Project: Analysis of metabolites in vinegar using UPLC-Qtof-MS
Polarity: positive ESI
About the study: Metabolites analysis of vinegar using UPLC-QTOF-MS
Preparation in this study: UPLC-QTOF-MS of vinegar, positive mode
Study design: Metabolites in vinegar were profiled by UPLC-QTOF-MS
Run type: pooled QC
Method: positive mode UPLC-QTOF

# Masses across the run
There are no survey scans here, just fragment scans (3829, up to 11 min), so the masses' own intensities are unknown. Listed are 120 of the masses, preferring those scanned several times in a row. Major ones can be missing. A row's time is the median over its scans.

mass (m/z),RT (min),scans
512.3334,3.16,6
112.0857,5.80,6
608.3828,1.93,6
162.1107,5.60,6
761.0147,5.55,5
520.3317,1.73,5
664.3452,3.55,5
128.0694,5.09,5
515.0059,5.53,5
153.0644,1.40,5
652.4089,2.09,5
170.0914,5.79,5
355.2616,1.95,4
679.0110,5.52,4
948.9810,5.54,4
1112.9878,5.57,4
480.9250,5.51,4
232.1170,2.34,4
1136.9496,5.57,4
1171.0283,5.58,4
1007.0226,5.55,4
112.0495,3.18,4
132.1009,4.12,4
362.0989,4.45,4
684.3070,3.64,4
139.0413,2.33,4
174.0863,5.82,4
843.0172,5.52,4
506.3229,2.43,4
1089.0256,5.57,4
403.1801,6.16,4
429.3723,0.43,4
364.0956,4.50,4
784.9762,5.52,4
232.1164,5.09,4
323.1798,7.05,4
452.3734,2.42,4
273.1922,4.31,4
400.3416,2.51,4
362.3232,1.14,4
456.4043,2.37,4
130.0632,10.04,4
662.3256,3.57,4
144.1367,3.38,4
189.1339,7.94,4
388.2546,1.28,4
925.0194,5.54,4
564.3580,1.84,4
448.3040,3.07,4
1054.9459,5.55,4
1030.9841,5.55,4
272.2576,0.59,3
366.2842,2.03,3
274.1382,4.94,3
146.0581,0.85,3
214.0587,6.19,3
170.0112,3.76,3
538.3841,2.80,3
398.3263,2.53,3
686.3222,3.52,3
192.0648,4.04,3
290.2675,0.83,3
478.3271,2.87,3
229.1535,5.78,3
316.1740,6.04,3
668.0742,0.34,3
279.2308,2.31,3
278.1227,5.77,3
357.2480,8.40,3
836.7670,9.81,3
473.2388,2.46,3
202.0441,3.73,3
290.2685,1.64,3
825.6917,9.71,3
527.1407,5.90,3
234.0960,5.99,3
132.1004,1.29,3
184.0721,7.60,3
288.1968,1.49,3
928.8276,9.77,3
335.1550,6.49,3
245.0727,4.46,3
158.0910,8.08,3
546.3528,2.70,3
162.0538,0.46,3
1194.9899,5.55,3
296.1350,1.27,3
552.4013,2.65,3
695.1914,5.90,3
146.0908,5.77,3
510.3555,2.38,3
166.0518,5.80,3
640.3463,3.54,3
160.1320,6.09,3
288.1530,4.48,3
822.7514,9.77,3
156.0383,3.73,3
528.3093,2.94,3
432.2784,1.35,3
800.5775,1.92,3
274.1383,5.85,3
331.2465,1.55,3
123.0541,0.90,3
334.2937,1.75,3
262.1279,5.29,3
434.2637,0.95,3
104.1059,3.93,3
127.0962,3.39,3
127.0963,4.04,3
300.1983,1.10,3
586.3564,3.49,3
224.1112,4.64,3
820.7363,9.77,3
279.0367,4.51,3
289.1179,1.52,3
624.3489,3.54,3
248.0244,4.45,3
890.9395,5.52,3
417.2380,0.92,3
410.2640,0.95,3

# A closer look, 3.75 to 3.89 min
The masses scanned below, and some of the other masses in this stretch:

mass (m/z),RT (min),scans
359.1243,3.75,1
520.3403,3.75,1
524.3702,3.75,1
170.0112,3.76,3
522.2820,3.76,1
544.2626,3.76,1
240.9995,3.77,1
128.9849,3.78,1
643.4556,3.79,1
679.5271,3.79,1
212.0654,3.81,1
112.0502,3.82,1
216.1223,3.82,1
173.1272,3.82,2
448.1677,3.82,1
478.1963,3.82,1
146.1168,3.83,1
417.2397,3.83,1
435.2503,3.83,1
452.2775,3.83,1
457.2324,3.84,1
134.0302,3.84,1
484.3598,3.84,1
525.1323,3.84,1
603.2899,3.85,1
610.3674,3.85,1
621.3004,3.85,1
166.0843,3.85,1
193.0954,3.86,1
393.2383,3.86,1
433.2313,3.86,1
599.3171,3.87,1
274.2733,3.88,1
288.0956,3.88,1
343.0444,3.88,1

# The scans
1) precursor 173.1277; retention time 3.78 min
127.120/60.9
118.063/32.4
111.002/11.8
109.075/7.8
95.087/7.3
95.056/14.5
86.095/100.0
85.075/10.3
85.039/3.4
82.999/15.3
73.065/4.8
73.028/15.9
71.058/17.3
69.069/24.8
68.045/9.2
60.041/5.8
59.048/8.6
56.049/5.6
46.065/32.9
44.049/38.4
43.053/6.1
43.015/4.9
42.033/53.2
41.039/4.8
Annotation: C8H17N2O2+; most likely C8H16N2O2 as [M+H]+. No structure assigned. Estimated probability 0.93.
Structure candidates for C8H16N2O2 [M+H]+, most likely first: CC(N)=NC(CC(C)C)C(=O)O (in silico) (15%) | not listed (85%)
Peak formulas, by exact mass: 109.075: C6H9N2+ | 86.095: C5H12N+ (C3H5NO2 lost) | 85.075: C4H9N2+ (C4H8O2 lost) | 73.028: C3H5O2+ | 71.058: C3H7N2+ | 69.069: C5H9+ | 59.048: C3H7O+ | 56.049: C3H6N+ | 46.065: C2H8N+ | 44.049: C2H6N+ | 43.053: C3H7+ | 42.033: C2H4N+ | 41.039: C3H5+

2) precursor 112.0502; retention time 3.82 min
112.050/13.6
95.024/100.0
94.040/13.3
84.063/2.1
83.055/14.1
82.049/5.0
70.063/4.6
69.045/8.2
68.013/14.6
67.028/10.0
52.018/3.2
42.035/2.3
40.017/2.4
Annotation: C4H5N3O, seen as [M+H]+. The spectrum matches Cytosine, Nc1ccnc(=O)[nH]1 (MSI level 2).
Peak formulas, by exact mass: 112.050: C4H6N3O+ (precursor) | 95.024: C4H3N2O+ (NH3 lost) | 94.040: C4H4N3+ (H2O lost) | 69.045: C3H5N2+ (HNCO lost) | 68.013: C3H2NO+ (CH4N2 lost) | 67.028: C3H3N2+ (CH3NO lost) | 52.018: C3H2N+ (CH4N2O lost) | 42.035: C2H4N+ (C2H2N2O lost) | 40.017: C2H2N+ (C2H4N2O lost)

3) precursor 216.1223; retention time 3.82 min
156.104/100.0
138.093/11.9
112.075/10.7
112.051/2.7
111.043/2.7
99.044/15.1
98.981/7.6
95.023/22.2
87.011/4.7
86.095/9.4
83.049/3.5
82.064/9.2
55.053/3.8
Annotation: C10H18NO4+; most likely C10H17NO4 as [M+H]+. No structure assigned. Some main peaks are unassigned, so the spectrum may be mixed.

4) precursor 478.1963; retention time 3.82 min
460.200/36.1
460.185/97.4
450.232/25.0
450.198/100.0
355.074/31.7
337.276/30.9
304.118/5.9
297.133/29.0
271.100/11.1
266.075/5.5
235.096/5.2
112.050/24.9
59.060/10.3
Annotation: Mass differences fit H2O to 460.185. By mass alone: 59.060 C2H7N2+. No confident formula. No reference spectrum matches.

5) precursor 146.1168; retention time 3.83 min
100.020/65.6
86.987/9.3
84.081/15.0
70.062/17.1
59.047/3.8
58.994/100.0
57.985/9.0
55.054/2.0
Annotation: Tentative composition C7H16NO2+. The call may need more than this one scan. Some main peaks are unassigned, so the spectrum may be mixed.

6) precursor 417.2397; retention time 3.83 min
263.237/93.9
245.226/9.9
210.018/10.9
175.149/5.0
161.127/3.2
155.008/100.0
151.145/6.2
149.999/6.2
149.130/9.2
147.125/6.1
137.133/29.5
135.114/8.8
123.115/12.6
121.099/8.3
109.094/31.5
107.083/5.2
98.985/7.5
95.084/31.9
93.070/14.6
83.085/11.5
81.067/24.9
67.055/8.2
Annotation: By mass alone: 137.133 C10H17+, 93.070 C7H9+, 83.085 C6H11+, 67.055 C5H7+. No confident formula. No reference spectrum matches.

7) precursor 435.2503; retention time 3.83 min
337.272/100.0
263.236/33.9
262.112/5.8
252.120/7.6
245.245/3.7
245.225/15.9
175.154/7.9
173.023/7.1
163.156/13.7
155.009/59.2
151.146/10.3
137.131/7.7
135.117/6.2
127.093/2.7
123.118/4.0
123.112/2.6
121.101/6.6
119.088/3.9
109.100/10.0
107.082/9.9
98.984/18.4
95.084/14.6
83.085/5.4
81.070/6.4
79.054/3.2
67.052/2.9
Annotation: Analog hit: LPA 18:1 | [M+H]+ | delta -2.0157 | -H2. So [M+H]+ of C21H39O7P. Likely change: two fewer hydrogens (one more ring or double bond). The link is tentative.
Peak formulas, by exact mass: 337.272: C21H37O3+ (H3PO4 lost) | 263.236: C18H31O+ | 245.225: C18H29+ | 155.009: C3H8O5P+ | 151.146: C11H19+ | 137.131: C10H17+ | 135.117: C10H15+ | 123.118: C9H15+ | 121.101: C9H13+ | 109.100: C8H13+ | 98.984: H4O4P+ | 95.084: C7H11+ | 83.085: C6H11+ | 81.070: C6H9+ | 79.054: C6H7+

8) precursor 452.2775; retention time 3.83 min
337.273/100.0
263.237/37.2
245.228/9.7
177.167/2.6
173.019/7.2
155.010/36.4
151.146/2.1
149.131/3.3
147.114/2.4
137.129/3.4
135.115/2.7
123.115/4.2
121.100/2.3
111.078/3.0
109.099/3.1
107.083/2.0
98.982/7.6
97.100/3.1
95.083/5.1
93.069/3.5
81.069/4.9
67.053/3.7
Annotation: Elutes with scan 7, and together they fit one molecule, C21H39O7P, as [M+H]+ there and [M+NH4]+ here. That would make the ion C21H43NO7P+.
Peak formulas, by exact mass: 263.237: C18H31O+ | 245.228: C18H29+ | 173.019: C3H10O6P+ | 155.010: C3H8O5P+ | 123.115: C9H15+ | 95.083: C7H11+ | 81.069: C6H9+

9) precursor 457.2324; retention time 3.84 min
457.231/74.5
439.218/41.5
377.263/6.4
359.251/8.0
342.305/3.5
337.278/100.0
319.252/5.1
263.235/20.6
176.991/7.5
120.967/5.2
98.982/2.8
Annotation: Appears at about the same time as scan 7, and the two masses fit one molecule, C21H39O7P, as [M+H]+ there and [M+Na]+ here. So this ion is probably C21H39NaO7P+.

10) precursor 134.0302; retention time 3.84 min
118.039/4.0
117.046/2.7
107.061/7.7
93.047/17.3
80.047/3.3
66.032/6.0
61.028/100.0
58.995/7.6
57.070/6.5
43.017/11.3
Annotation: Tentatively Cytosine, N=c1ccnc(O)[nH]1 or a related isomer (C4H5N3O, [M+Na]+). Another ion of the same compound would help confirm this. Estimated probability 0.52.
Peak formulas, by exact mass: 43.017: C2H3O+ (C2H2N3Na lost)

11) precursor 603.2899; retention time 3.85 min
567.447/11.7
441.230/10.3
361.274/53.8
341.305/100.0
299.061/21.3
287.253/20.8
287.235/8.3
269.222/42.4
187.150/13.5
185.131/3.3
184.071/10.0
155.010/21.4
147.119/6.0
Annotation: Tentative composition C29H48O11P+. Estimated probability 0.71.
Peak formulas, by exact mass: 361.274: C23H37O3+ | 341.305: C21H41O3+ | 287.253: C17H35O3+ | 287.235: C20H31O+ | 269.222: C20H29+ | 155.010: C3H8O5P+

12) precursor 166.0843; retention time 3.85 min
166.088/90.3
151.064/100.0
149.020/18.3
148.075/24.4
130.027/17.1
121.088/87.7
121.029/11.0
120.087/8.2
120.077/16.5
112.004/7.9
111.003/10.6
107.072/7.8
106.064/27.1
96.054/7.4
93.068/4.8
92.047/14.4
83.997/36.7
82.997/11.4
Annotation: Mass differences fit H2O to 148.075, C2H4O2 to 106.064. No confident formula. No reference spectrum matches.

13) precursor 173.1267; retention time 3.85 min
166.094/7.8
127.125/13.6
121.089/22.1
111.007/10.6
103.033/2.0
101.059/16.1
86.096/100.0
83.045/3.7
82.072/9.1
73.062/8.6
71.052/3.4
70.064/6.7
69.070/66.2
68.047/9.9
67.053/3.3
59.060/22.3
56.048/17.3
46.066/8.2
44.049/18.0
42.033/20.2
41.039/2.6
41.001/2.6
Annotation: C8H17N2O2+; most likely C8H16N2O2 as [M+H]+. No structure assigned. Estimated probability 0.93.
Structure candidates for C8H16N2O2 [M+H]+, most likely first: CC(N)=NC(CC(C)C)C(=O)O (in silico) (15%) | not listed (85%)
Peak formulas, by exact mass: 101.059: C5H9O2+ (C3H8N2 lost) | 86.096: C5H12N+ (C3H5NO2 lost) | 70.064: C4H8N+ | 69.070: C5H9+ | 59.060: C2H7N2+ | 56.048: C3H6N+ | 46.066: C2H8N+ | 44.049: C2H6N+ | 42.033: C2H4N+

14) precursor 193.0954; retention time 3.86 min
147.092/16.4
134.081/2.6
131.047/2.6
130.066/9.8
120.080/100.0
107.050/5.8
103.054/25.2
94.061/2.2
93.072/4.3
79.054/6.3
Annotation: C10H13N2O2+; most likely C10H12N2O2 as [M+H]+. No structure assigned. Estimated probability 0.74.
Peak formulas, by exact mass: 147.092: C9H11N2+ (CH2O2 lost) | 130.066: C9H8N+ (CH5NO2 lost) | 120.080: C8H10N+ (C2H3NO2 lost) | 107.050: C7H7O+ (C3H6N2O lost) | 103.054: C8H7+ (C2H6N2O2 lost) | 79.054: C6H7+

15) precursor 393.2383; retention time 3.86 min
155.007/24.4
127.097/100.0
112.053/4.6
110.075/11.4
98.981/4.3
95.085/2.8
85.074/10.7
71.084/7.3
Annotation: By mass alone: 85.074 C4H9N2+, 71.084 C5H11+. No confident formula. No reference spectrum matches.

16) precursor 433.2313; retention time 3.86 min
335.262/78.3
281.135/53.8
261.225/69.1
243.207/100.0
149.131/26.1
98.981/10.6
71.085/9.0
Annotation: A weak lead: LPA 18:3, C21H37O7P, [M+H]+.

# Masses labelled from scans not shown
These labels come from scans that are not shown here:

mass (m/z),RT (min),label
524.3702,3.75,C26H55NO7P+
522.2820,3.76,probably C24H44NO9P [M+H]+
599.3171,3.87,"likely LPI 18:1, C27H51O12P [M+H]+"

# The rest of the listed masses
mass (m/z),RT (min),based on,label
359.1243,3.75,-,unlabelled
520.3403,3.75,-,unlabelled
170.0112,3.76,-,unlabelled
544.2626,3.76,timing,probably [M+Na]+ of the molecule that gives 522.2820 (C24H44NO9P)
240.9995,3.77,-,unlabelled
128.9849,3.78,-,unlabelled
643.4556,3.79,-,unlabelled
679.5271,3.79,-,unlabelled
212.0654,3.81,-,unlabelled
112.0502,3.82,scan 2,"putatively Cytosine, C4H5N3O [M+H]+"
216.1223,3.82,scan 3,probably C10H17NO4 [M+H]+ (the spectrum may be mixed)
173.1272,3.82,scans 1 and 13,probably C8H16N2O2 [M+H]+
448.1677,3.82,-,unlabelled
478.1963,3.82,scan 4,unlabelled
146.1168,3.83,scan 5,tentatively C7H16NO2+ (the spectrum may be mixed)
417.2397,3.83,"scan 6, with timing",probably [M+H-H2O]+ of the molecule that gives 435.2503 (C21H39O7P)
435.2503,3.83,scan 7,probably C21H39O7P [M+H]+
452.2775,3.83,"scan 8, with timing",probably [M+NH4]+ of the molecule that gives 435.2503 (C21H39O7P)
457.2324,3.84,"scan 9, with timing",probably [M+Na]+ of the molecule that gives 435.2503 (C21H39O7P)
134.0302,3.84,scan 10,"tentatively Cytosine or an isomer, C4H5N3O [M+Na]+"
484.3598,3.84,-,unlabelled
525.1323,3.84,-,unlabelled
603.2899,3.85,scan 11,tentatively C29H48O11P+
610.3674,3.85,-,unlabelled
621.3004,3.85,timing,probably [M+Na]+ of the molecule that gives 599.3171 (likely LPI 18:1)
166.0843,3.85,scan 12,unlabelled
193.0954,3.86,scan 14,probably C10H12N2O2 [M+H]+
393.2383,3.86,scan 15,unlabelled
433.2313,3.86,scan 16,"tentatively LPA 18:3, C21H37O7P [M+H]+"
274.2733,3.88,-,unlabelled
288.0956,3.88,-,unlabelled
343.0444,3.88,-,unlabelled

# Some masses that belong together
- At 3.76 min, 2 masses probably come from one molecule, C24H44NO9P: 522.2820 [M+H]+ and 544.2626 [M+Na]+.
- At 3.83 min, 4 masses probably come from one molecule, C21H39O7P: 435.2503 [M+H]+, 457.2324 [M+Na]+, 452.2775 [M+NH4]+ and 417.2397 [M+H-H2O]+.
- At 3.87 min, 2 masses probably come from one molecule, likely LPI 18:1 (C27H51O12P): 599.3171 [M+H]+ and 621.3004 [M+Na]+.